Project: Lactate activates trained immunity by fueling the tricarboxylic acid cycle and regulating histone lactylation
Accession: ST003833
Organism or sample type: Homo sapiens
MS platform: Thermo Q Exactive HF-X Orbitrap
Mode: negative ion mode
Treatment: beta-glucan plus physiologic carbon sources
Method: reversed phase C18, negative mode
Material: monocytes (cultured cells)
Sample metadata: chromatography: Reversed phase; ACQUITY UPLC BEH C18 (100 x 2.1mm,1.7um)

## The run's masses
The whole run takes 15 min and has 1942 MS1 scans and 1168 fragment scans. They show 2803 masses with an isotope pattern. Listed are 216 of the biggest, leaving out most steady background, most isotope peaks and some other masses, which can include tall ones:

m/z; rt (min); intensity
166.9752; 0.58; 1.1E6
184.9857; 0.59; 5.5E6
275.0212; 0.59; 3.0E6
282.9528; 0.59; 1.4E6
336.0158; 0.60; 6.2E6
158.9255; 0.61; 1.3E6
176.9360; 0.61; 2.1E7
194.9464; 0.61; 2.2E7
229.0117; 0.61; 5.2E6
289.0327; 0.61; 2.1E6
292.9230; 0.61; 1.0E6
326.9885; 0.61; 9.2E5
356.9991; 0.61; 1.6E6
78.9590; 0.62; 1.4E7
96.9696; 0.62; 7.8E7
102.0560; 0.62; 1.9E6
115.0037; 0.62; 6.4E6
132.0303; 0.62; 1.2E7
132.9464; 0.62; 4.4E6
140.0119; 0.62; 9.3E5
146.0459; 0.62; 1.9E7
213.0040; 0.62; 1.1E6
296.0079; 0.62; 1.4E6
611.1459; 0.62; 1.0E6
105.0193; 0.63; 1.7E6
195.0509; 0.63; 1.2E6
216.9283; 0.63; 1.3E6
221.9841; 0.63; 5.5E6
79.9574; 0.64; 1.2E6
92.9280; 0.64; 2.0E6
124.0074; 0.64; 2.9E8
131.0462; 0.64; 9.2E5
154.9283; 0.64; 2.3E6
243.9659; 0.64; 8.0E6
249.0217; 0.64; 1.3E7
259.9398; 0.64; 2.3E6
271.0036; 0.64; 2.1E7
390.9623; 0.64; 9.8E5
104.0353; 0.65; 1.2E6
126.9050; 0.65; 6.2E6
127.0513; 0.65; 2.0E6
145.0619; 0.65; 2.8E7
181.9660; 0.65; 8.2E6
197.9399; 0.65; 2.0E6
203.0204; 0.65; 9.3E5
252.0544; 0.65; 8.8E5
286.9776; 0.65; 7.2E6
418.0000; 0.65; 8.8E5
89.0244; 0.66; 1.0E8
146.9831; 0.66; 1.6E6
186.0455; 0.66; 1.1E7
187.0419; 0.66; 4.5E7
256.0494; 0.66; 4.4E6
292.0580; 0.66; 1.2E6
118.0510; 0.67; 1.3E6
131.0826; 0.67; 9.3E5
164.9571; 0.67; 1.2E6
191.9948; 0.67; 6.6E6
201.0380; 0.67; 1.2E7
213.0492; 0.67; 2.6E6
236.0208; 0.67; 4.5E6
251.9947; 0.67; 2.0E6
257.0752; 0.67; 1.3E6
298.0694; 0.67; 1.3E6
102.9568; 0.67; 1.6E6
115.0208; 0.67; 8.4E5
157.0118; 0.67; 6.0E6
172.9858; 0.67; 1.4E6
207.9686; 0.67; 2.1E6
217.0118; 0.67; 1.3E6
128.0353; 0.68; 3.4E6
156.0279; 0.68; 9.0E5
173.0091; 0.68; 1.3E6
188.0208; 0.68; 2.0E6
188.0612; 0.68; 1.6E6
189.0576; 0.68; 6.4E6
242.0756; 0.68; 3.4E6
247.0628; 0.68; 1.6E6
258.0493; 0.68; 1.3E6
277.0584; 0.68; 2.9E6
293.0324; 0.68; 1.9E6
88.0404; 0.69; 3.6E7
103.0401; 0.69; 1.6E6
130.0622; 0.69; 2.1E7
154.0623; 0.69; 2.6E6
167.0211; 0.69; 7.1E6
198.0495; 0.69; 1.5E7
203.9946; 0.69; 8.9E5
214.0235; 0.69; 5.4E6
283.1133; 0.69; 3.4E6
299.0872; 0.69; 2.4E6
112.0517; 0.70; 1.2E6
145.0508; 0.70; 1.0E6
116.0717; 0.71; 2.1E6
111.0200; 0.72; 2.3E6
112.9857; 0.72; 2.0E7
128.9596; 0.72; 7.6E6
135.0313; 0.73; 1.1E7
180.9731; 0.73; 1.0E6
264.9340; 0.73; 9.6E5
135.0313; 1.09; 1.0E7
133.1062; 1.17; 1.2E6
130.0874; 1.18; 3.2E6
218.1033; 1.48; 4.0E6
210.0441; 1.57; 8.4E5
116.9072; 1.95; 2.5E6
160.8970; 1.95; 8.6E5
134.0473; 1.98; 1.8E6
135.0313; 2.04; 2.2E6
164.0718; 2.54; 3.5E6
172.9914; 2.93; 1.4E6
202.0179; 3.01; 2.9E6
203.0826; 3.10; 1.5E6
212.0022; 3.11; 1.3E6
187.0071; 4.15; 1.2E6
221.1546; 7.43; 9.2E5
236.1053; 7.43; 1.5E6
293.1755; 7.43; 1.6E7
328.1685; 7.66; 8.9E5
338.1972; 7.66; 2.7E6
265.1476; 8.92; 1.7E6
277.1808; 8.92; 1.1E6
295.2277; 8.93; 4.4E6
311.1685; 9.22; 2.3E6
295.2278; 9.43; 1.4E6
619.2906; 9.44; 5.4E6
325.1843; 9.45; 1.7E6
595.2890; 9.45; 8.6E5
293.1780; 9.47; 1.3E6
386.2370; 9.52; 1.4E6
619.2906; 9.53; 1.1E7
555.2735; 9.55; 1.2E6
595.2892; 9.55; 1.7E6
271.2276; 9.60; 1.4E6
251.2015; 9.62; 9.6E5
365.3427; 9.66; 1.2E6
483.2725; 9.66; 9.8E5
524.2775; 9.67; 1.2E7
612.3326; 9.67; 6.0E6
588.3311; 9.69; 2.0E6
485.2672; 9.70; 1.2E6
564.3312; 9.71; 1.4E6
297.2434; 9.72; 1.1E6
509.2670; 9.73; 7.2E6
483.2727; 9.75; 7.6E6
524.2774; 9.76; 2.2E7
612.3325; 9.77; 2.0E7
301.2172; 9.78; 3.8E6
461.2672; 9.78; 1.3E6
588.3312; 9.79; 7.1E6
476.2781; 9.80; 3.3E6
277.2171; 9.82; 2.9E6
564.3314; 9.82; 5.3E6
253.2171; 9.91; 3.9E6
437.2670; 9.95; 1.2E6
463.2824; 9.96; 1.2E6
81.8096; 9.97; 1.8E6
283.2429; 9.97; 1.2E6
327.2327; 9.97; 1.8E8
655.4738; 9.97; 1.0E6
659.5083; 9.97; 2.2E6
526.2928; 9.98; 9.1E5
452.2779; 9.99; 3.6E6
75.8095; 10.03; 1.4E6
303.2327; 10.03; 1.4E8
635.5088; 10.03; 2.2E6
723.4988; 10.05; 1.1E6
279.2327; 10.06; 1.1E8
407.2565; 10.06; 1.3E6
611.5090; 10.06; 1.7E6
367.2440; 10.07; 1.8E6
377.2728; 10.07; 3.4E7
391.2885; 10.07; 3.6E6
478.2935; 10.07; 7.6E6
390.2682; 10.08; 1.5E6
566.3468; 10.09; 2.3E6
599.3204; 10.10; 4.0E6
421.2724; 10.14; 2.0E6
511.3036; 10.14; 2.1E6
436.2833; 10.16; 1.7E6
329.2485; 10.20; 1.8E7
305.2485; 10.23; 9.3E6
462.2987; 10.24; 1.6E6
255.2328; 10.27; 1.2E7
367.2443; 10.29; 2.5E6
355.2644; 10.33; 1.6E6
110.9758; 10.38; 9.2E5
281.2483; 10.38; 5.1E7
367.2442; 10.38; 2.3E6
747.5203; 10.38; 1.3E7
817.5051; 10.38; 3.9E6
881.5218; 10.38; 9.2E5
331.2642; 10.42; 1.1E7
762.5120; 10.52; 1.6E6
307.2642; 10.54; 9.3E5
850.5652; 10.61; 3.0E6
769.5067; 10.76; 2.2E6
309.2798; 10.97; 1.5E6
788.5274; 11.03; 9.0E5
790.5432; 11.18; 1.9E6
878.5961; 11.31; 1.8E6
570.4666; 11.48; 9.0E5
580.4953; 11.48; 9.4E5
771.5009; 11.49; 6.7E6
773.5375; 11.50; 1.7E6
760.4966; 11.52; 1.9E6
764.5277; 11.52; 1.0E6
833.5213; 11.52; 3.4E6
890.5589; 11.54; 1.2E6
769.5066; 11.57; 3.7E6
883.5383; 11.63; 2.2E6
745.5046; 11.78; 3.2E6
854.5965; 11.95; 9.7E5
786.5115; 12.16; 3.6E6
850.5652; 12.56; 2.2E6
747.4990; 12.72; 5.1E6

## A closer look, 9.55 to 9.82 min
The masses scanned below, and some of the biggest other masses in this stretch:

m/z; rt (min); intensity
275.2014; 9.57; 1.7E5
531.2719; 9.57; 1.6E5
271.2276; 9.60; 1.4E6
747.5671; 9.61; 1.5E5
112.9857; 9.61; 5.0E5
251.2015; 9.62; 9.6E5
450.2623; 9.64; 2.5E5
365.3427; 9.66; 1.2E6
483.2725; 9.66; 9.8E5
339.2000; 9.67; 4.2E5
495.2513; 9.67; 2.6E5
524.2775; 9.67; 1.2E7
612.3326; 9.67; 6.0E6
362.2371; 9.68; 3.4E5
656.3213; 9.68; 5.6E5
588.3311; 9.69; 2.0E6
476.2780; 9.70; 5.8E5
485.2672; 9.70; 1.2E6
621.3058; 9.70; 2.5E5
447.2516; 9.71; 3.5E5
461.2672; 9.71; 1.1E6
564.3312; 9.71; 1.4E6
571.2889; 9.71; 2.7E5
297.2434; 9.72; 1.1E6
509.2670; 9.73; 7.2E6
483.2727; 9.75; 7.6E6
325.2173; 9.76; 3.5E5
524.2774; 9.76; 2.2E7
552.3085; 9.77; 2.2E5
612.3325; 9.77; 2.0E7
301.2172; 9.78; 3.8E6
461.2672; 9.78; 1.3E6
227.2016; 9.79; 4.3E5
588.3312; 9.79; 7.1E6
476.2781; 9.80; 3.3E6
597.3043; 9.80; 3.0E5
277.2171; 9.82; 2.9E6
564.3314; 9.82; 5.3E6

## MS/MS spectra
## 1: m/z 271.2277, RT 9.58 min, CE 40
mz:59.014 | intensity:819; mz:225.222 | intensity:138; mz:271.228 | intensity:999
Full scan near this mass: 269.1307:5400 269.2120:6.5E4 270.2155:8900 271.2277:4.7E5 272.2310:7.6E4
Ion formula C16H31O3-; adduct and structure open. Likely class: Fatty Acyls.
Peak formulas, by exact mass:
  m/z 271.228 precursor
  m/z 225.222 C15H29O- (loss of CH2O2)
  m/z 59.014 C2H3O2-

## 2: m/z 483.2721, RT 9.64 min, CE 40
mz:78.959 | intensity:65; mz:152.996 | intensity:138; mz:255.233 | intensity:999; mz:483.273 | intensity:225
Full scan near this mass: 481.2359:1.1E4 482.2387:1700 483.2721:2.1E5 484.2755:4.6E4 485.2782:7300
Lipid: LPG 16:0 (C22H45O9P, [M-H]-).
Peak formulas, by exact mass:
  m/z 483.273 precursor
  m/z 255.233 C16H31O2-
  m/z 152.996 C3H6O5P-
  m/z 78.959 O3P-

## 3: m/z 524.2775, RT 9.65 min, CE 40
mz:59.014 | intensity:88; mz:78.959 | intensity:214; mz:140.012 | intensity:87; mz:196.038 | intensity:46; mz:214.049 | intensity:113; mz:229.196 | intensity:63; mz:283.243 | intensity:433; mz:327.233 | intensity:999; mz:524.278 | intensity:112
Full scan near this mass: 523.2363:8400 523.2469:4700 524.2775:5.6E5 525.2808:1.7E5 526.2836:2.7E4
lysophosphatidylethanolamine; LPE 22:6; C27H44NO7P; [M-H]-. The chain is known only by its carbons and double bonds.
Peak formulas, by exact mass:
  m/z 524.278 precursor
  m/z 283.243 C21H31-
  m/z 229.196 C17H25-
  m/z 196.038 C5H11NO5P-
  m/z 140.012 C2H7NO4P-
  m/z 78.959 O3P-
  m/z 59.014 C2H3O2-

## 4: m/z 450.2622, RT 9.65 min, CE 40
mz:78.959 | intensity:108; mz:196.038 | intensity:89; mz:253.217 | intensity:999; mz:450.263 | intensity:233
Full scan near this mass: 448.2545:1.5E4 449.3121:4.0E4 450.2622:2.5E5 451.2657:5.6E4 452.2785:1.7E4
lysophosphatidylethanolamine; LPE 16:1; C21H42NO7P; [M-H]-.
Peak formulas, by exact mass:
  m/z 450.263 precursor
  m/z 253.217 C16H29O2-
  m/z 196.038 C5H11NO5P-
  m/z 78.959 O3P-

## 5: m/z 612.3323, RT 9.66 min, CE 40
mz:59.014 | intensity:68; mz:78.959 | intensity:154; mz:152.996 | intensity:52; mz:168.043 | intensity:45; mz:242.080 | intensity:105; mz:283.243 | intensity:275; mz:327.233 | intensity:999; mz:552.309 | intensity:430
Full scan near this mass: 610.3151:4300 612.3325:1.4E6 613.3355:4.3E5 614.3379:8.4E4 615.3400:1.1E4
LPC 22:6, C30H50NO7P, [M+HCOO]-; lysophosphatidylcholine by its class-specific fragments.
Peak formulas, by exact mass:
  m/z 552.309 C29H47NO7P- (loss of C2H4O2)
  m/z 283.243 C21H31-
  m/z 168.043 C4H11NO4P-
  m/z 152.996 C3H6O5P-
  m/z 78.959 O3P-
  m/z 59.014 C2H3O2-

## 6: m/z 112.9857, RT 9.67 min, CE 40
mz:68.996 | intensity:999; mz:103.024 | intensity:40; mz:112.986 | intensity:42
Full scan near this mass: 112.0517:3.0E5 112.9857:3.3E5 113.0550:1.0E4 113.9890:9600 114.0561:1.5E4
Ion C2F3O2-, likely [M-H]- of C2HF3O2; structure open. Likely class: Carboxylic acids and derivatives.
Peak formulas, by exact mass:
  m/z 112.986 precursor
  m/z 68.996 CF3- (loss of CO2)
Structure candidates for C2HF3O2 [M-H]-, most likely first:
  Trifluoroacetic acid, O=C(O)C(F)(F)F (50%)
  2,2-difluoro-2-hydroxyacetyl fluoride, O=C(F)C(O)(F)F (8%)
  3,3,4-trifluorodioxetane, FC1OOC1(F)F (4%)
  other (38%)

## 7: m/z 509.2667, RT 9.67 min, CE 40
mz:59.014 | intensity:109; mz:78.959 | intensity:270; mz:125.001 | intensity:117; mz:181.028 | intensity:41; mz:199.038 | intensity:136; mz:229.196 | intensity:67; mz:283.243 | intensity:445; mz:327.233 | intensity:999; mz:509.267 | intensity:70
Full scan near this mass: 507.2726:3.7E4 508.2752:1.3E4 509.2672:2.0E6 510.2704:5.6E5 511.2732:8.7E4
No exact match. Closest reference: LPG 22:6 ([M-H]- 555.2728), shifted by -46.0055 (-CH2O2). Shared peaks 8, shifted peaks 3. Likely C27H43O7P, observed as [M-H]-. The formula is firmer than the structure.
Peak formulas, by exact mass:
  m/z 509.267 precursor
  m/z 283.243 C21H31-
  m/z 229.196 C17H25-
  m/z 125.001 C2H6O4P-
  m/z 78.959 O3P-

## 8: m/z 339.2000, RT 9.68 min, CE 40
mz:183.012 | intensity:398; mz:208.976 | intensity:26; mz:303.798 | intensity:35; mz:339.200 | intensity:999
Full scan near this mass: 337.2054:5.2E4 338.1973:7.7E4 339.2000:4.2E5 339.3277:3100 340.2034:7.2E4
Ranked ion formulas (unconfirmed): C19H31O3S- 0.50. Top candidate: [M-H]- of C19H32O3S. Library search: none.

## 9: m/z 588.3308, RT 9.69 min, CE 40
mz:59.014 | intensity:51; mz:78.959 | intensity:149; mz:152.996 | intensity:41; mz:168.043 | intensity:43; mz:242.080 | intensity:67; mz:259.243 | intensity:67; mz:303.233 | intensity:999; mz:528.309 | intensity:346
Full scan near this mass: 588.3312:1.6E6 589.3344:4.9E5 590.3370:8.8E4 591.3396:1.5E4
Level 3: LPC 20:4 | C28H50NO7P | [M+HCOO]-.
Peak formulas, by exact mass:
  m/z 528.309 C27H47NO7P- (loss of C2H4O2)
  m/z 303.233 C20H31O2-
  m/z 259.243 C19H31-
  m/z 168.043 C4H11NO4P-
  m/z 152.996 C3H6O5P-
  m/z 78.959 O3P-
  m/z 59.014 C2H3O2-

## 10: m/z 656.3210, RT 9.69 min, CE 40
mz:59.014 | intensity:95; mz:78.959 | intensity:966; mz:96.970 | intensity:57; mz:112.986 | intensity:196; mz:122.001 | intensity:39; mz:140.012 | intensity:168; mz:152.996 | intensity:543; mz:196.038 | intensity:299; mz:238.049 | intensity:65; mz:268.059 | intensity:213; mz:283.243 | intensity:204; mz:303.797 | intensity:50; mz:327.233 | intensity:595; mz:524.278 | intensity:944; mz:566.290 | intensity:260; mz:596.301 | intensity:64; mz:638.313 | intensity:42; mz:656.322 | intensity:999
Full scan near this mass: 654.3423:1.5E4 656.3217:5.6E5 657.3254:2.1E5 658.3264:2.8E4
Ion formula C30H52NNaO11P-; adduct and structure open. Another ion of the same compound would help confirm this.
Peak formulas, by exact mass:
  m/z 656.322 precursor
  m/z 638.313 C30H50NNaO10P- (loss of H2O)
  m/z 122.001 C2H5NO3P-
  m/z 112.986 C2H2NaO4-
  m/z 96.970 H2O4P-
  m/z 78.959 O3P-
  m/z 59.014 C2H3O2-

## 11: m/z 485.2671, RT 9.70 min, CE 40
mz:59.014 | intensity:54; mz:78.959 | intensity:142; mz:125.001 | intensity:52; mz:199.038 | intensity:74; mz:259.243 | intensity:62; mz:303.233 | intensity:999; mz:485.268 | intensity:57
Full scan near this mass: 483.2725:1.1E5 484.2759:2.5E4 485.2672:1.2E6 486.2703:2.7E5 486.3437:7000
Ion C25H42O7P-, likely [M-H]- of C25H43O7P; structure open.
Peak formulas, by exact mass:
  m/z 485.268 precursor
  m/z 303.233 C20H31O2-
  m/z 259.243 C19H31-
  m/z 125.001 C2H6O4P-
  m/z 78.959 O3P-
  m/z 59.014 C2H3O2-
Structure candidates for C25H43O7P [M-H]-, most likely first:
  CCCCCC=CCC=CCC=CCC=CCCCC(=O)OCC(O)COP(=O)(O)OCC (in silico) (10%)
  CCCCCC=CCC=CCC=CCC=CCCCC(=O)OC(CO)COP(=O)(O)OCC (in silico) (7%)
  other (83%)

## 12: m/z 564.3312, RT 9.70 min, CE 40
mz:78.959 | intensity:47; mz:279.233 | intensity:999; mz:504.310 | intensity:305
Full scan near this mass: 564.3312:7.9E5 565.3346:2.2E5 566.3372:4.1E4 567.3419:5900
Fragments are those of a lysophosphatidylcholine. Mass fits LPC 18:2, C26H50NO7P, as [M+HCOO]-.
Peak formulas, by exact mass:
  m/z 504.310 C25H47NO7P- (loss of C2H4O2)
  m/z 279.233 C18H31O2-
  m/z 78.959 O3P-

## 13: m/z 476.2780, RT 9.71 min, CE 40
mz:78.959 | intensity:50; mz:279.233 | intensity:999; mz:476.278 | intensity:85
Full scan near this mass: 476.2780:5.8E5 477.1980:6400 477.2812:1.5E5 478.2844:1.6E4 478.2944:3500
Lipid: LPE 18:2 (C23H44NO7P, [M-H]-).
Peak formulas, by exact mass:
  m/z 476.278 precursor
  m/z 279.233 C18H31O2-
  m/z 78.959 O3P-

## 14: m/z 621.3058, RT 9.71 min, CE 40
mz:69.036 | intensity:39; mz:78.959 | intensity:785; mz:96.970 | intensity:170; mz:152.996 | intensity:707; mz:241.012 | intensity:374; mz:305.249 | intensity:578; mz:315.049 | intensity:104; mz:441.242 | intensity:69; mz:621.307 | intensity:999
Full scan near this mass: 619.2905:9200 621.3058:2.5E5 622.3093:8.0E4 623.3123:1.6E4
Fragments are those of a lysophosphatidylinositol. Mass fits LPI 20:3, C29H51O12P, as [M-H]-.
Peak formulas, by exact mass:
  m/z 621.307 precursor
  m/z 441.242 C23H38O6P-
  m/z 305.249 C20H33O2-
  m/z 152.996 C3H6O5P-
  m/z 96.970 H2O4P-
  m/z 78.959 O3P-
  m/z 69.036 C4H5O-

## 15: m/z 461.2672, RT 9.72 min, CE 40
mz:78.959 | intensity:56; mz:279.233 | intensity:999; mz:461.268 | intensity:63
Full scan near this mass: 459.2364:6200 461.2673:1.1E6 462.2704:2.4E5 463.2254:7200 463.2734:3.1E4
Ion C23H42O7P-, likely [M-H]- of C23H43O7P; structure open. Likely class: Glycerophospholipids.
Peak formulas, by exact mass:
  m/z 461.268 precursor
  m/z 279.233 C18H31O2-
  m/z 78.959 O3P-
Structure candidates for C23H43O7P [M-H]-, most likely first:
  CCCCCC=CCC=CCCCCCCCC(=O)OCC(O)COP(=O)(O)OCC (50%)
  CCCCCC=CCC=CCCCCCCCC(=O)OC(CO)COP(=O)(O)OCC (in silico) (4%)
  other (46%)

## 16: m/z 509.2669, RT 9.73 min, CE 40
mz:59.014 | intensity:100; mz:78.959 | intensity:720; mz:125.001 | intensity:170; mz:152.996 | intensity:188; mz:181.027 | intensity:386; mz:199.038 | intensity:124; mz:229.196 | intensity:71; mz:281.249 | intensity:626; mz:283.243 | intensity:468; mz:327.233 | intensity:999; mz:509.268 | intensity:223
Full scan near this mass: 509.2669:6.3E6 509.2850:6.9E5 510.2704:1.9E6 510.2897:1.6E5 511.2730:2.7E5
Tentative composition C27H42O7P-.
Peak formulas, by exact mass:
  m/z 509.268 precursor
  m/z 283.243 C21H31-
  m/z 281.249 C18H33O2-
  m/z 229.196 C17H25-
  m/z 181.027 C5H10O5P-
  m/z 152.996 C3H6O5P-
  m/z 125.001 C2H6O4P-
  m/z 78.959 O3P-
  m/z 59.014 C2H3O2-

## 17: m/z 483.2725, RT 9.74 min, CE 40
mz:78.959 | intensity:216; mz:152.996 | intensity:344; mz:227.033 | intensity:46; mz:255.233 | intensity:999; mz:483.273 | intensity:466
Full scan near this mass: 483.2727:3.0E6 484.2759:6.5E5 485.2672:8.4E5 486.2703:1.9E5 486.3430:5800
Level 3: LPG 16:0 | C22H45O9P | [M-H]-.
Peak formulas, by exact mass:
  m/z 483.273 precursor
  m/z 255.233 C16H31O2-
  m/z 152.996 C3H6O5P-
  m/z 78.959 O3P-

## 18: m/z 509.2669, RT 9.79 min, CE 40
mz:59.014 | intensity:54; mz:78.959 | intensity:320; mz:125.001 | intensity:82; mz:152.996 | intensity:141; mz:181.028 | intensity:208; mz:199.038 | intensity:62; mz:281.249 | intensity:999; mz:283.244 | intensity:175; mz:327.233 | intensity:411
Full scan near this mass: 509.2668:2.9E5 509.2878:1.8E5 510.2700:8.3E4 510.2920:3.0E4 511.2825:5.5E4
Tentative composition C27H42O7P-.
Peak formulas, by exact mass:
  m/z 283.244 C21H31-
  m/z 281.249 C18H33O2-
  m/z 152.996 C3H6O5P-
  m/z 125.001 C2H6O4P-
  m/z 78.959 O3P-
  m/z 59.014 C2H3O2-

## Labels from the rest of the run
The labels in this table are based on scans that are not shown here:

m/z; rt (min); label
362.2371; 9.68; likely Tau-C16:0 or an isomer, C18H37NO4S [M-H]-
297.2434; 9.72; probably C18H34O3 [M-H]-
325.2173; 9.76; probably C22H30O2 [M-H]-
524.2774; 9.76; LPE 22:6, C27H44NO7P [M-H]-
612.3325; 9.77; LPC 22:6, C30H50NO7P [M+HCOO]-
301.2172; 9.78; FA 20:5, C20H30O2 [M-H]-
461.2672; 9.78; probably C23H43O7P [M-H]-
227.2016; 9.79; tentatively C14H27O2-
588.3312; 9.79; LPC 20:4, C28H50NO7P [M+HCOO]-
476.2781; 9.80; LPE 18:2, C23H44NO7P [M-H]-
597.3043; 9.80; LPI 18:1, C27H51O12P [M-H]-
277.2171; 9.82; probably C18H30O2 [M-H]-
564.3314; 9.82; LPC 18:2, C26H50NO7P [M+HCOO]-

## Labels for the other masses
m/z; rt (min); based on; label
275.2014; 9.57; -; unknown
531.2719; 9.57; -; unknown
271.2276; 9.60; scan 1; C16H31O3-
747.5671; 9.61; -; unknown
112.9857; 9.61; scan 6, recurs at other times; probably C2HF3O2 [M-H]- (perhaps background, or a peak's tail)
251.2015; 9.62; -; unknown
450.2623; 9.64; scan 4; LPE 16:1, C21H42NO7P [M-H]-
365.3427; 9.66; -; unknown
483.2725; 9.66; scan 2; LPG 16:0, C22H45O9P [M-H]-
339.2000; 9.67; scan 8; unknown
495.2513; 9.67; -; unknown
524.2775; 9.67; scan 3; LPE 22:6, C27H44NO7P [M-H]-
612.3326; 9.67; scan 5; LPC 22:6, C30H50NO7P [M+HCOO]-
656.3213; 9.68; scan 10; probably C30H52NNaO11P-
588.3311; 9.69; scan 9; LPC 20:4, C28H50NO7P [M+HCOO]-
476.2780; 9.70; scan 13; LPE 18:2, C23H44NO7P [M-H]-
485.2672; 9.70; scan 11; probably C25H43O7P [M-H]-
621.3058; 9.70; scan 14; LPI 20:3, C29H51O12P [M-H]-
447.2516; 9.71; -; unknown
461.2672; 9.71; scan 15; probably C23H43O7P [M-H]-
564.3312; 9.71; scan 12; LPC 18:2, C26H50NO7P [M+HCOO]-
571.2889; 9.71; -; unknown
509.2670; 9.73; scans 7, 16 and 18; probably C27H43O7P [M-H]-
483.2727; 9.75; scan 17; LPG 16:0, C22H45O9P [M-H]-
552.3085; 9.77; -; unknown